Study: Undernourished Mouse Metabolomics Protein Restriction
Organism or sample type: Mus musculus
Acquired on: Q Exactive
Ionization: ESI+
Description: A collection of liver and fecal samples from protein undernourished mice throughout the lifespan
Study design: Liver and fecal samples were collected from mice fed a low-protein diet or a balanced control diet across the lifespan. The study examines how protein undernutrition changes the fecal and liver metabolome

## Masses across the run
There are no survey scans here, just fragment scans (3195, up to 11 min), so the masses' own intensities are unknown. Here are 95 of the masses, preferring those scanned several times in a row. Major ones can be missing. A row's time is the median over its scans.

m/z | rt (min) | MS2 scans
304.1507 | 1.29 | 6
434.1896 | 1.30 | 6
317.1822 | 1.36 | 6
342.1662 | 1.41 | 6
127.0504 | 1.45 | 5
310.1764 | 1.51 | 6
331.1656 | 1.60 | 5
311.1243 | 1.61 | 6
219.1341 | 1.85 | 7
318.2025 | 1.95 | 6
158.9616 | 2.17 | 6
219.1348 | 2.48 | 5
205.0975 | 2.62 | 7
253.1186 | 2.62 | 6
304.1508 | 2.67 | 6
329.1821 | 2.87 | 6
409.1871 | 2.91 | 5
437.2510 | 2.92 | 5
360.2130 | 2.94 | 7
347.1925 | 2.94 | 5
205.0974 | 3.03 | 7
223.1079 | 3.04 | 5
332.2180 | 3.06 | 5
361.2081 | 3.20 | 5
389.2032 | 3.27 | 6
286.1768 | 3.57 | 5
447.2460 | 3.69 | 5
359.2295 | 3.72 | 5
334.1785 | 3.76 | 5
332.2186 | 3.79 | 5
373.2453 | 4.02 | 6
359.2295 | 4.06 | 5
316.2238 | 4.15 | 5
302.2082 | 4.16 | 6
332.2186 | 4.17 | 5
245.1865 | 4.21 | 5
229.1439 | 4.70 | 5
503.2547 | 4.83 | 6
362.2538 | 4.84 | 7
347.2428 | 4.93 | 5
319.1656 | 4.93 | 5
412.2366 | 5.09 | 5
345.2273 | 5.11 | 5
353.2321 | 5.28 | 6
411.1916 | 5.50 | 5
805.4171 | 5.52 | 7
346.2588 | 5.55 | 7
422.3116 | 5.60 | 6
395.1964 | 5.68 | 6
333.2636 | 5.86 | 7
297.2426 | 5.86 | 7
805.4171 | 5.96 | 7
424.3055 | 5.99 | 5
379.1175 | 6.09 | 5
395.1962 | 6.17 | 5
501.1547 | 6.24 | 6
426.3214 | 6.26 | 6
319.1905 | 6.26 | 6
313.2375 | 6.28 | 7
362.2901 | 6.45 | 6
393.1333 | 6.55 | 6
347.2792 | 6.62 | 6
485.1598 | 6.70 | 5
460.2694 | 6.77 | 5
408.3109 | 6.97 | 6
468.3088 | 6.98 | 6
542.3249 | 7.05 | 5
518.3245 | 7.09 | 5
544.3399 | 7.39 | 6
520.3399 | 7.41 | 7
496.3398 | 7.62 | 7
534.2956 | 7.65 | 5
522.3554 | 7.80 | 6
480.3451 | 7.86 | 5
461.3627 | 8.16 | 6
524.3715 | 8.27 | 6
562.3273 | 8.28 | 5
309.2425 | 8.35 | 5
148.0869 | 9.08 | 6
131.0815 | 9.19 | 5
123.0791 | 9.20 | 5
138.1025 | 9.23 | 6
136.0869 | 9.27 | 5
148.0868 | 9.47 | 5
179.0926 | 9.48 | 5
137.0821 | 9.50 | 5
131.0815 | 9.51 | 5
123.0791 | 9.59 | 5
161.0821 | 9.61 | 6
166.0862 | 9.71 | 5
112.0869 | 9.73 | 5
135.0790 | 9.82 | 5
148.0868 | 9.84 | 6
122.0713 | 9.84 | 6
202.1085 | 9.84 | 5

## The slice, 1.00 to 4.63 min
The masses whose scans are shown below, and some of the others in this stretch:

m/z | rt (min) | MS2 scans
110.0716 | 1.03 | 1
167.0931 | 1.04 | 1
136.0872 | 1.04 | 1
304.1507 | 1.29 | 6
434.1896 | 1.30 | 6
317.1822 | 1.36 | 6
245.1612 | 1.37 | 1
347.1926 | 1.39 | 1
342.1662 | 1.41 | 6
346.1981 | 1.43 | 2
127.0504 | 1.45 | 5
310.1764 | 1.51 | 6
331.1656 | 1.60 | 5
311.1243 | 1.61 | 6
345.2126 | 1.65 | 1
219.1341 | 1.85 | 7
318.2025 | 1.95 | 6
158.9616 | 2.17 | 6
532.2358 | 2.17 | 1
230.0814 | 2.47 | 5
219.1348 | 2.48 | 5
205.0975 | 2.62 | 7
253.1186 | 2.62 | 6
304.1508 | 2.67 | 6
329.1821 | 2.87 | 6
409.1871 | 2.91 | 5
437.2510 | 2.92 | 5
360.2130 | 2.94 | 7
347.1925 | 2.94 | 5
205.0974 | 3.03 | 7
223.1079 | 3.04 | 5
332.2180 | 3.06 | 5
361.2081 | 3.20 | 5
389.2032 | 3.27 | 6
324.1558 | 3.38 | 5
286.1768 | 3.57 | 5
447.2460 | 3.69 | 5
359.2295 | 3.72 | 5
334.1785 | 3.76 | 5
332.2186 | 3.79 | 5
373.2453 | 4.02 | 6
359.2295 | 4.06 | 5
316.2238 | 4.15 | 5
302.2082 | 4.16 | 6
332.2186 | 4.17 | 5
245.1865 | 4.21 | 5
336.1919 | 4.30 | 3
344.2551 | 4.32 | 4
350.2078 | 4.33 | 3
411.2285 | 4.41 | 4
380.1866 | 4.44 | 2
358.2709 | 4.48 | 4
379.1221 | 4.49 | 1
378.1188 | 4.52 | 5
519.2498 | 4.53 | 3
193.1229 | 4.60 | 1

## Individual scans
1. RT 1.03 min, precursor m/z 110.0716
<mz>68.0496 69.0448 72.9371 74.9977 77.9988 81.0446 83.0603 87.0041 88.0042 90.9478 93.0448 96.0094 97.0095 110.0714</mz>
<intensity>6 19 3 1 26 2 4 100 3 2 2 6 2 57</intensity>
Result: Ion C5H8N3+, likely [M+H]+ of C5H7N3; structure open. Some main peaks are unassigned, so the spectrum may be mixed.

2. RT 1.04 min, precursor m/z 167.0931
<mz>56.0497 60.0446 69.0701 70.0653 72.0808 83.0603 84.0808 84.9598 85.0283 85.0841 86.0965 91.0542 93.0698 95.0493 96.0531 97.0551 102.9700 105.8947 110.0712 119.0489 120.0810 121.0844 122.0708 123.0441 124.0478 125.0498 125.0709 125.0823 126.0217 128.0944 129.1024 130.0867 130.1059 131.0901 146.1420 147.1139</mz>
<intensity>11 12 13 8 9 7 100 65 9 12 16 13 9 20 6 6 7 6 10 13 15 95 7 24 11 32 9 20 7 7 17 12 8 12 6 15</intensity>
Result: Tentative composition C7H11N4O+. This scan alone may not settle the call.

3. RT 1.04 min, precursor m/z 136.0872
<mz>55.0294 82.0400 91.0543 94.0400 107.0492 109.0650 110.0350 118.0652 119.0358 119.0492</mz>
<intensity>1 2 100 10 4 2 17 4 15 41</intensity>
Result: Composition C7H10N3+; not identified further. This scan alone may not settle the call.

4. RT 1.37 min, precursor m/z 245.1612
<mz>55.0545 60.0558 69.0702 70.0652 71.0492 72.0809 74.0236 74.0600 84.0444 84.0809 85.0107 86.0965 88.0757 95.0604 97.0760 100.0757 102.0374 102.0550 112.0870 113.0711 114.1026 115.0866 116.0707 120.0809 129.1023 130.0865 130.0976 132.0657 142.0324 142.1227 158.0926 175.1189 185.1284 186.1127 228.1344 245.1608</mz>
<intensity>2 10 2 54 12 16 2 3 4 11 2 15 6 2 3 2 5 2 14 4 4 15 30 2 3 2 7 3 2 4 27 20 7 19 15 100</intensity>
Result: [M+H]+ of C4:0 N-Acyl Arginine (C10H20N4O3); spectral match. CCCC(=O)NC(CCCN=C(N)N)C(=O)O A positional isomer or stereoisomer could give the same spectrum.
Annotated peaks:
245.1608: C10H21N4O3+ precursor
228.1344: C10H18N3O3+ (loss of NH3)
186.1127: C9H16NO3+ (loss of CH5N3)
185.1284: C9H17N2O2+ (loss of CH4N2O)
175.1189: C6H15N4O2+ (loss of C4H6O)
158.0926: C6H12N3O2+ (loss of C4H9NO)
142.1227: C8H16NO+
130.0976: C5H12N3O+
116.0707: C5H10NO2+
115.0866: C5H11N2O+
114.1026: C5H12N3+
113.0711: C5H9N2O+
112.0870: C5H10N3+
100.0757: C5H10NO+
97.0760: C5H9N2+
95.0604: C5H7N2+
88.0757: C4H10NO+
74.0236: C2H4NO2+
72.0809: C4H10N+
71.0492: C4H7O+
70.0652: C4H8N+

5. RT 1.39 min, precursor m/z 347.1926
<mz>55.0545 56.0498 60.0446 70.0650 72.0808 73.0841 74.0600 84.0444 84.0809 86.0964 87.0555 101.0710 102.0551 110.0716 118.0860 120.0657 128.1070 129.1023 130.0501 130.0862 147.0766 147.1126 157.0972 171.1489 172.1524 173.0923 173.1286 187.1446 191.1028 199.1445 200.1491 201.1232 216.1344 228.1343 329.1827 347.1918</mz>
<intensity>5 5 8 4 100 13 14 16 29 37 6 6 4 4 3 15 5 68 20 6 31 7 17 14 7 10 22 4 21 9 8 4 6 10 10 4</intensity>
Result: Ion C14H27N4O6+, likely [M+H]+ of C14H26N4O6; structure open.
Annotated peaks:
347.1918: C14H27N4O6+ precursor
329.1827: C14H25N4O5+ (loss of H2O)
228.1343: C10H18N3O3+
216.1344: C9H18N3O3+
201.1232: C9H17N2O3+
199.1445: C10H19N2O2+
191.1028: C7H15N2O4+
187.1446: C9H19N2O2+
173.1286: C8H17N2O2+
173.0923: C7H13N2O3+
171.1489: C9H19N2O+
157.0972: C7H13N2O2+
147.1126: C6H15N2O2+
147.0766: C5H11N2O3+
130.0862: C6H12NO2+
130.0501: C5H8NO3+
129.1023: C6H13N2O+
128.1070: C7H14NO+
120.0657: C4H10NO3+
101.0710: C4H9N2O+
87.0555: C3H7N2O+
86.0964: C5H12N+
84.0809: C5H10N+
84.0444: C4H6NO+
74.0600: C3H8NO+
72.0808: C4H10N+
70.0650: C4H8N+
60.0446: C2H6NO+
56.0498: C3H6N+
55.0545: C4H7+

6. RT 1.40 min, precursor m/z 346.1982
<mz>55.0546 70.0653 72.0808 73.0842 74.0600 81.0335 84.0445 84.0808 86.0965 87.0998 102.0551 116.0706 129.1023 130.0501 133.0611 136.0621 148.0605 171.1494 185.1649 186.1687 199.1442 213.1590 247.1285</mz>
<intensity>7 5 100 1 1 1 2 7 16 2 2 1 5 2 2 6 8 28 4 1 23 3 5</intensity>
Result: [M+H]+ of C15H27N3O6; a weak lead is Val-Val-Glu, CC(C)C(N)C(=O)NC(C(=O)NC(CCC(=O)O)C(=O)O)C(C)C or something close to it.
Candidates for C15H27N3O6 [M+H]+, with the chance of each:
Val-Val-Glu, CC(C)C(N)C(=O)NC(C(=O)NC(CCC(=O)O)C(=O)O)C(C)C: 0.42
Val-Glu-Val, CC(C)C(N)C(=O)NC(CCC(=O)O)C(=O)NC(C(=O)O)C(C)C: 0.03
something else: 0.55
Annotated peaks:
247.1285: C10H19N2O5+ (loss of C5H9NO)
199.1442: C10H19N2O2+
171.1494: C9H19N2O+
148.0605: C5H10NO4+
129.1023: C6H13N2O+
86.0965: C5H12N+
84.0808: C5H10N+
72.0808: C4H10N+
70.0653: C4H8N+
55.0546: C4H7+

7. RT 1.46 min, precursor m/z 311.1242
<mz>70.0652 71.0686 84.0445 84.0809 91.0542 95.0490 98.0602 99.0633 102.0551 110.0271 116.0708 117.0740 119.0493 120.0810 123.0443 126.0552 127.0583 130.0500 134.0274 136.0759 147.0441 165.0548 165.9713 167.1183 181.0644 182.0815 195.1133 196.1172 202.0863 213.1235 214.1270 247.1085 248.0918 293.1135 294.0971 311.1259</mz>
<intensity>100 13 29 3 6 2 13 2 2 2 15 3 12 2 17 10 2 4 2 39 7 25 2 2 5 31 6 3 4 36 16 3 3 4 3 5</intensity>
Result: Tentative composition C14H19N2O6+.
Annotated peaks:
311.1259: C14H19N2O6+ precursor
213.1235: C10H17N2O3+ (loss of C4H2O3)
202.0863: C12H12NO2+
195.1133: C10H15N2O2+
182.0815: C9H12NO3+
181.0644: C13H9O+
165.0548: C9H9O3+
147.0441: C9H7O2+
136.0759: C8H10NO+
130.0500: C5H8NO3+
126.0552: C6H8NO2+
123.0443: C7H7O2+
119.0493: C8H7O+
116.0708: C5H10NO2+
98.0602: C5H8NO+
91.0542: C7H7+
84.0445: C4H6NO+
70.0652: C4H8N+

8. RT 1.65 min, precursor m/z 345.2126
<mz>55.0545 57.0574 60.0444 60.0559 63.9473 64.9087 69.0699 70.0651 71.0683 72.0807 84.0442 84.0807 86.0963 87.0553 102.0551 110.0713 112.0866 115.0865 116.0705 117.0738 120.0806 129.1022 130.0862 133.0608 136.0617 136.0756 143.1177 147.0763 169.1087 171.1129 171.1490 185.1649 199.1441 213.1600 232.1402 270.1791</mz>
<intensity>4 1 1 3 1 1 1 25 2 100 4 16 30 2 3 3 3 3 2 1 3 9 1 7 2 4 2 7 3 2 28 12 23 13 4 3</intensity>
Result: Ion C15H29N4O5+, likely [M+H]+ of C15H28N4O5; structure open.
Annotated peaks:
213.1600: C11H21N2O2+
199.1441: C10H19N2O2+
185.1649: C10H21N2O+
171.1490: C9H19N2O+
147.0763: C5H11N2O3+
133.0608: C4H9N2O3+
129.1022: C6H13N2O+
86.0963: C5H12N+
84.0807: C5H10N+
72.0807: C4H10N+
70.0651: C4H8N+
55.0545: C4H7+

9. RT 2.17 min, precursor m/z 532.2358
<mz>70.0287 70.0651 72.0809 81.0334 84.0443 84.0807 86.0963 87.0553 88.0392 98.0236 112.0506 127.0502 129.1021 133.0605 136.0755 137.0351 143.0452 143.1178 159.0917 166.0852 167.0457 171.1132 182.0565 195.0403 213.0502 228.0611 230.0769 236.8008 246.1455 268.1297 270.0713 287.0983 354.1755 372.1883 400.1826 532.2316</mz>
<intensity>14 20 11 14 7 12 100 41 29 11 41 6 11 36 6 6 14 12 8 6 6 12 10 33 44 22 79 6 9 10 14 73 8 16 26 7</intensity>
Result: Tentative composition C20H34N7O10+.
Candidates for C20H33N7O10 [M+H]+, with the chance of each:
CCC(C)C(NC(=O)CNC(=O)CN)C(=O)NCC(=O)NC(CC(=O)O)C(=O)NCC(=O)NCC(=O)O: 0.07
CC(C)CC(NC(=O)CNC(=O)C(CC(N)=O)NC(=O)C(N)CC(=O)O)C(=O)NC(CC(N)=O)C(=O)O (in silico): 0.06
CC(C)CC(N)C(=O)NC(CC(=O)O)C(=O)NCC(=O)NC(CC(N)=O)C(=O)NC(CC(N)=O)C(=O)O (in silico): 0.03
something else: 0.84
Annotated peaks:
532.2316: C20H34N7O10+ precursor
400.1826: C16H26N5O7+
372.1883: C15H26N5O6+
354.1755: C14H28NO9+
270.0713: C10H12N3O6+
230.0769: C8H12N3O5+
228.0611: C8H10N3O5+
213.0502: C8H9N2O5+
182.0565: C7H8N3O3+
171.1132: C8H15N2O2+
167.0457: C7H7N2O3+
159.0917: C10H11N2+
143.1178: C7H15N2O+
143.0452: C5H7N2O3+
137.0351: C6H5N2O2+
136.0755: C8H10NO+
133.0605: C4H9N2O3+
129.1021: C6H13N2O+
127.0502: C5H7N2O2+
112.0506: C4H6N3O+
98.0236: C4H4NO2+
88.0392: C3H6NO2+
87.0553: C3H7N2O+
86.0963: C5H12N+
84.0807: C5H10N+
84.0443: C4H6NO+
81.0334: C5H5O+
72.0809: C4H10N+
70.0651: C4H8N+
70.0287: C3H4NO+

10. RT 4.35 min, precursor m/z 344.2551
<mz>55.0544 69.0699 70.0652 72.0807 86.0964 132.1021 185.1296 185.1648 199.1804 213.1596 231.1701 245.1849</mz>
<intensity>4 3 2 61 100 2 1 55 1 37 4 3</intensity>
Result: Ion C17H34N3O4+, likely [M+H]+ of C17H33N3O4; structure open.
Candidates for C17H33N3O4 [M+H]+, with the chance of each:
Val-Ile-Ile, CCC(C)C(NC(=O)C(NC(=O)C(N)C(C)C)C(C)CC)C(=O)O: 0.06
Val-Ile-Leu, CCC(C)C(NC(=O)C(N)C(C)C)C(=O)NC(CC(C)C)C(=O)O: 0.04
Val-Leu-Ile, CCC(C)C(NC(=O)C(CC(C)C)NC(=O)C(N)C(C)C)C(=O)O: 0.03
something else: 0.87
Annotated peaks:
213.1596: C11H21N2O2+
185.1648: C10H21N2O+
86.0964: C5H12N+
72.0807: C4H10N+
55.0544: C4H7+

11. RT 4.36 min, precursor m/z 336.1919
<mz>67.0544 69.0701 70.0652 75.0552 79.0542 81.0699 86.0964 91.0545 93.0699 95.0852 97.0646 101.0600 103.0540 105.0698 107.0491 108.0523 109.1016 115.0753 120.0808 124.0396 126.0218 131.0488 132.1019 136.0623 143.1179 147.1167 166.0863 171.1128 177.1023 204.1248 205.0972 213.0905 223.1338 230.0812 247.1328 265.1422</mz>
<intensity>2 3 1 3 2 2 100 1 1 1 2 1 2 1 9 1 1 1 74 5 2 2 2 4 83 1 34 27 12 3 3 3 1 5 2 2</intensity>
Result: Ion C17H26N3O4+, likely [M+H]+ of C17H25N3O4; structure open.
Candidates for C17H25N3O4 [M+H]+, with the chance of each:
Gly-Ile-Phe, CCC(C)C(NC(=O)CN)C(=O)NC(Cc1ccccc1)C(=O)O: 0.22
Gly-Leu-Phe, CC(C)CC(NC(=O)CN)C(=O)NC(Cc1ccccc1)C(=O)O: 0.19
something else: 0.59
Annotated peaks:
177.1023: C10H13N2O+
171.1128: C8H15N2O2+
166.0863: C9H12NO2+
143.1179: C7H15N2O+
124.0396: C6H6NO2+
120.0808: C8H10N+
107.0491: C7H7O+
86.0964: C5H12N+

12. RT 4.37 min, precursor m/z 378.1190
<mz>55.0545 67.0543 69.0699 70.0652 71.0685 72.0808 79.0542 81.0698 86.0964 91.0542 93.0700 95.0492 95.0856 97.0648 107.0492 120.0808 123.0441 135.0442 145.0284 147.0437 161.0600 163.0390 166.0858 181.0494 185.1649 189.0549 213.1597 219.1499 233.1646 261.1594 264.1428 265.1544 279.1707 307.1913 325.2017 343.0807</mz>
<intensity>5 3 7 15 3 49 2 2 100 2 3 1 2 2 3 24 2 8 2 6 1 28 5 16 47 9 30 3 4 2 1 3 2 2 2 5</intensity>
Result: Tentative composition C18H20NO8+. This scan alone may not settle the call.
Annotated peaks:
343.0807: C18H15O7+ (loss of H2O + NH3)
189.0549: C11H9O3+
181.0494: C9H9O4+
166.0858: C9H12NO2+
163.0390: C9H7O3+
147.0437: C9H7O2+
135.0442: C8H7O2+
69.0699: C5H9+
55.0545: C4H7+

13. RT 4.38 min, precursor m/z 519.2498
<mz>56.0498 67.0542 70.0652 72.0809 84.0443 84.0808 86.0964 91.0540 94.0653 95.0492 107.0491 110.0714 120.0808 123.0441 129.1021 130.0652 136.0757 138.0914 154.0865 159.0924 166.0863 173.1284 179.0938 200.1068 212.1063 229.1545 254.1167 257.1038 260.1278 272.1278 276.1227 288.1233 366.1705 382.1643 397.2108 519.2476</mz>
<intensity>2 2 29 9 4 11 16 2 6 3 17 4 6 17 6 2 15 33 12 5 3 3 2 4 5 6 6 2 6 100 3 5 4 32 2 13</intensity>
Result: Fragments with one fitting formula: 154.0865 C8H12NO2+, 138.0914 C8H12NO+, 136.0757 C8H10NO+, 129.1021 C6H13N2O+, 123.0441 C7H7O2+, 120.0808 C8H10N+, 107.0491 C7H7O+, 94.0653 C6H8N+, 86.0964 C5H12N+, 84.0808 C5H10N+, 72.0809 C4H10N+, 70.0652 C4H8N+. Formula candidates: C30H35N2O6+ 0.17. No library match.

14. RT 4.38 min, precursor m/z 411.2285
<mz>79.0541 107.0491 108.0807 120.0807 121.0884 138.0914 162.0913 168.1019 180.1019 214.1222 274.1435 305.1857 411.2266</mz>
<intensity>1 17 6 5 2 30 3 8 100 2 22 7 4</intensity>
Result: Ion C24H31N2O4+, likely [M+H]+ of C24H30N2O4; structure open.
Annotated peaks:
411.2266: C24H31N2O4+ precursor
305.1857: C17H25N2O3+
274.1435: C16H20NO3+
180.1019: C10H14NO2+
168.1019: C9H14NO2+
138.0914: C8H12NO+
120.0807: C8H10N+
108.0807: C7H10N+
107.0491: C7H7O+

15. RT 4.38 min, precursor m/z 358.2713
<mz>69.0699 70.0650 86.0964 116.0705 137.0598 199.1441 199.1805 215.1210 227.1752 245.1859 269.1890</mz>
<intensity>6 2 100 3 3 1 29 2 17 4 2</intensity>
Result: Ion C18H36N3O4+, likely [M+H]+ of C18H35N3O4; structure open.
Candidates for C18H35N3O4 [M+H]+, with the chance of each:
Leu-leu-leu, CC(C)CC(N)C(=O)NC(CC(C)C)C(=O)NC(CC(C)C)C(=O)O: 0.15
Ile-Ile-Ile, CCC(C)C(N)C(=O)NC(C(=O)NC(C(=O)O)C(C)CC)C(C)CC: 0.04
something else: 0.81
Annotated peaks:
227.1752: C12H23N2O2+
199.1805: C11H23N2O+
86.0964: C5H12N+
69.0699: C5H9+

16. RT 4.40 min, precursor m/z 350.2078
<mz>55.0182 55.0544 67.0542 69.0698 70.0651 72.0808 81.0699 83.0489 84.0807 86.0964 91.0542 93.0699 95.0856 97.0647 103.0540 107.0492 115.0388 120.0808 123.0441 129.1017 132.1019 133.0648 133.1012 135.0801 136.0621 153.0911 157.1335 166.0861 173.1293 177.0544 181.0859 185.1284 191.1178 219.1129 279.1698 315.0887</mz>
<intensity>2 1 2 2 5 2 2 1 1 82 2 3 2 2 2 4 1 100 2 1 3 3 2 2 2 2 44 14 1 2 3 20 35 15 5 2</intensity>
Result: Ion C18H28N3O4+, likely [M+H]+ of C18H27N3O4; structure open.
Candidates for C18H27N3O4 [M+H]+, with the chance of each:
Ala-Phe-Leu, CC(C)CC(NC(=O)C(Cc1ccccc1)NC(=O)C(C)N)C(=O)O: 0.16
Ala-Phe-Ile, CCC(C)C(NC(=O)C(Cc1ccccc1)NC(=O)C(C)N)C(=O)O: 0.12
something else: 0.72
Annotated peaks:
279.1698: C15H23N2O3+ (loss of C3H5NO)
219.1129: C12H15N2O2+
191.1178: C11H15N2O+
185.1284: C9H17N2O2+
166.0861: C9H12NO2+
157.1335: C8H17N2O+
120.0808: C8H10N+
107.0492: C7H7O+
86.0964: C5H12N+
70.0651: C4H8N+

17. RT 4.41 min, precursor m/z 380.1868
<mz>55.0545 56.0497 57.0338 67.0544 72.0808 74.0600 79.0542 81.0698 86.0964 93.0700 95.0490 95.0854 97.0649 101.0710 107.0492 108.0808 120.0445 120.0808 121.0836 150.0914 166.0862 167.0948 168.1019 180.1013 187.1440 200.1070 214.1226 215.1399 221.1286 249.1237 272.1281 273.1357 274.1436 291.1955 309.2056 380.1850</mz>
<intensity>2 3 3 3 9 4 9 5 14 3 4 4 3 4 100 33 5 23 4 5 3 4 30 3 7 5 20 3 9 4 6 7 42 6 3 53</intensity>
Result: Fragments with one fitting formula: 120.0808 C8H10N+, 108.0808 C7H10N+, 107.0492 C7H7O+, 86.0964 C5H12N+, 79.0542 C6H7+, 72.0808 C4H10N+. No confident formula. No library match.

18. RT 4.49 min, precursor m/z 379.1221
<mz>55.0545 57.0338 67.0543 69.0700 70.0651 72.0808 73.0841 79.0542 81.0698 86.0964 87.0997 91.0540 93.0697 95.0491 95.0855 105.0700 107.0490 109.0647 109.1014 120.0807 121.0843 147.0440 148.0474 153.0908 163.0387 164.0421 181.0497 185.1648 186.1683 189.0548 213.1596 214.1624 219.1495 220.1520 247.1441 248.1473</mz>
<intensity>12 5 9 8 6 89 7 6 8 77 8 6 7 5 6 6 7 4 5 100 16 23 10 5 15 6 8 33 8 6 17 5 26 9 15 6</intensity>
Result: Fragments with one fitting formula: 120.0807 C8H10N+, 109.1014 C8H13+, 107.0490 C7H7O+, 105.0700 C8H9+, 95.0855 C7H11+, 93.0697 C7H9+, 91.0540 C7H7+, 86.0964 C5H12N+, 81.0698 C6H9+, 79.0542 C6H7+, 72.0808 C4H10N+, 70.0651 C4H8N+, 69.0700 C5H9+, 67.0543 C5H7+, 57.0338 C3H5O+, 55.0545 C4H7+. No confident formula. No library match.

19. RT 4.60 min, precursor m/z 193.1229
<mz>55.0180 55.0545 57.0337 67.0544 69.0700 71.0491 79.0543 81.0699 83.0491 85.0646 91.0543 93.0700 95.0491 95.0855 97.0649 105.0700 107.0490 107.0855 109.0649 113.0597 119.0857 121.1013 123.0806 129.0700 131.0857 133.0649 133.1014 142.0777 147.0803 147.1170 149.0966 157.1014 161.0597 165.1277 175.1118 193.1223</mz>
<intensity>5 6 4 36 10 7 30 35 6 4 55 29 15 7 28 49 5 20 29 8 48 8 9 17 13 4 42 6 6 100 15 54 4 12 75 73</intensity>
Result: Composition C12H17O2+; not identified further. Possibly formed in the source.
Annotated peaks:
193.1223: C12H17O2+ precursor
175.1118: C12H15O+ (loss of H2O)
165.1277: C11H17O+ (loss of CO)
157.1014: C12H13+ (loss of 2 H2O)
149.0966: C10H13O+ (loss of C2H4O)
147.1170: C11H15+ (loss of CH2O2)
147.0803: C10H11O+ (loss of C2H6O)
133.1014: C10H13+ (loss of C2H4O2)
133.0649: C9H9O+ (loss of C3H8O)
131.0857: C10H11+ (loss of C2H6O2)
129.0700: C10H9+
123.0806: C8H11O+ (loss of C4H6O)
121.1013: C9H13+ (loss of C3H4O2)
119.0857: C9H11+ (loss of C3H6O2)
113.0597: C6H9O2+ (loss of C6H8)
109.0649: C7H9O+ (loss of C5H8O)
107.0855: C8H11+ (loss of C4H6O2)
107.0490: C7H7O+ (loss of C5H10O)
105.0700: C8H9+ (loss of C4H8O2)
97.0649: C6H9O+ (loss of C6H8O)
95.0855: C7H11+ (loss of C5H6O2)
95.0491: C6H7O+ (loss of C6H10O)
93.0700: C7H9+
91.0543: C7H7+
83.0491: C5H7O+
81.0699: C6H9+
79.0543: C6H7+
71.0491: C4H7O+
69.0700: C5H9+
67.0544: C5H7+
57.0337: C3H5O+
55.0545: C4H7+
55.0180: C3H3O+

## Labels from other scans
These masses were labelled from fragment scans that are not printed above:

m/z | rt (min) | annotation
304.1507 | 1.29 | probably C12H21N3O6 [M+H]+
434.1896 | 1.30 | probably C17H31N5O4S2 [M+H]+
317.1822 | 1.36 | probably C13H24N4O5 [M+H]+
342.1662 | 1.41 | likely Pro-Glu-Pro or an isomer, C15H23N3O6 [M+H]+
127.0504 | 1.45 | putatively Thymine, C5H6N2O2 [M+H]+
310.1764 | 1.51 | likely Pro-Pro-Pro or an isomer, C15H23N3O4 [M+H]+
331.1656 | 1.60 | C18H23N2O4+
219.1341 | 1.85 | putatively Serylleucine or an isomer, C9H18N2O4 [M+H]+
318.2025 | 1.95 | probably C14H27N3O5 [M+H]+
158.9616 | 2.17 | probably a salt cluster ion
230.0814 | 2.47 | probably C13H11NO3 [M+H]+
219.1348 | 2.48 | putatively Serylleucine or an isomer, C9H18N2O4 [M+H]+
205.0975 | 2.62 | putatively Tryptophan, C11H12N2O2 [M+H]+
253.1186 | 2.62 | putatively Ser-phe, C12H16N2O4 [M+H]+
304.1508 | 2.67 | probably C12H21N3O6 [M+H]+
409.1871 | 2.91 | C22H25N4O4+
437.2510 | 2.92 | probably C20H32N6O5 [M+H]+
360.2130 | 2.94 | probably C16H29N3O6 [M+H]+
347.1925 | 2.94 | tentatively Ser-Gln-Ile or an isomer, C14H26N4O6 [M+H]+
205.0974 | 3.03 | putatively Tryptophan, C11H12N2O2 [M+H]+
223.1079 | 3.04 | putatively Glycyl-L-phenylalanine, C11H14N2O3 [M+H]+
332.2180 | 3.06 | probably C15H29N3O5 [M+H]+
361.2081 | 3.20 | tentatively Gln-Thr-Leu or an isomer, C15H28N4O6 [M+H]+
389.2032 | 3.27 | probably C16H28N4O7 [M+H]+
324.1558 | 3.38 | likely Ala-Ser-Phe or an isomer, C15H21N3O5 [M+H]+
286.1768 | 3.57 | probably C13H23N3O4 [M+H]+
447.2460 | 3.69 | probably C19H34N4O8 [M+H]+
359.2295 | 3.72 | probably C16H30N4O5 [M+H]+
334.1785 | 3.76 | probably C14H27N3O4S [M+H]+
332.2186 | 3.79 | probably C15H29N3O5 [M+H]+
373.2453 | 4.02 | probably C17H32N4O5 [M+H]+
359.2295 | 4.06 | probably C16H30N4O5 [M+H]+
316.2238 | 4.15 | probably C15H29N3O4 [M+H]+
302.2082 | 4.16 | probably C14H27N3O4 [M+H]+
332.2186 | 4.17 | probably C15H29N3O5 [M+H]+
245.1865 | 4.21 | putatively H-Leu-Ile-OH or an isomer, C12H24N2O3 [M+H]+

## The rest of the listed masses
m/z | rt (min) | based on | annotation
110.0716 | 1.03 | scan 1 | probably C5H7N3 [M+H]+ (the spectrum may be mixed)
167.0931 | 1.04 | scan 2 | tentatively C7H11N4O+
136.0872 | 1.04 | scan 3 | probably C7H10N3+
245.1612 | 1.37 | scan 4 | putatively C4:0 N-Acyl Arginine, C10H20N4O3 [M+H]+
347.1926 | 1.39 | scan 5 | probably C14H26N4O6 [M+H]+
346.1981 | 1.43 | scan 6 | tentatively Val-Val-Glu or an isomer, C15H27N3O6 [M+H]+
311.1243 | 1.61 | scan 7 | tentatively C14H19N2O6+
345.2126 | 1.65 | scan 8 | probably C15H28N4O5 [M+H]+
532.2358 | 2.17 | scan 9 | tentatively C20H34N7O10+
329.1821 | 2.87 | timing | probably [M+H-H2O]+ of the molecule that gives 347.1925 (tentatively Ser-Gln-Ile or an isomer)
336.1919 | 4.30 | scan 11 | probably C17H25N3O4 [M+H]+
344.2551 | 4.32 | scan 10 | probably C17H33N3O4 [M+H]+
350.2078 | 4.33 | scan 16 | probably C18H27N3O4 [M+H]+
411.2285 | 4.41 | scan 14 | probably C24H30N2O4 [M+H]+
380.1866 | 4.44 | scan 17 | unlabelled
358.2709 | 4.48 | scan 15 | probably C18H35N3O4 [M+H]+
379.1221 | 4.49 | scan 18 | unlabelled
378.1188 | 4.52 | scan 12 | tentatively C18H20NO8+
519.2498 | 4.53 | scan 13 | unlabelled
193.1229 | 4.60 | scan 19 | C12H17O2+

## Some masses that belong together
- At 2.94 min, 2 masses probably come from one molecule, tentatively Ser-Gln-Ile or an isomer (C14H26N4O6): 347.1925 [M+H]+ and 329.1821 [M+H-H2O]+.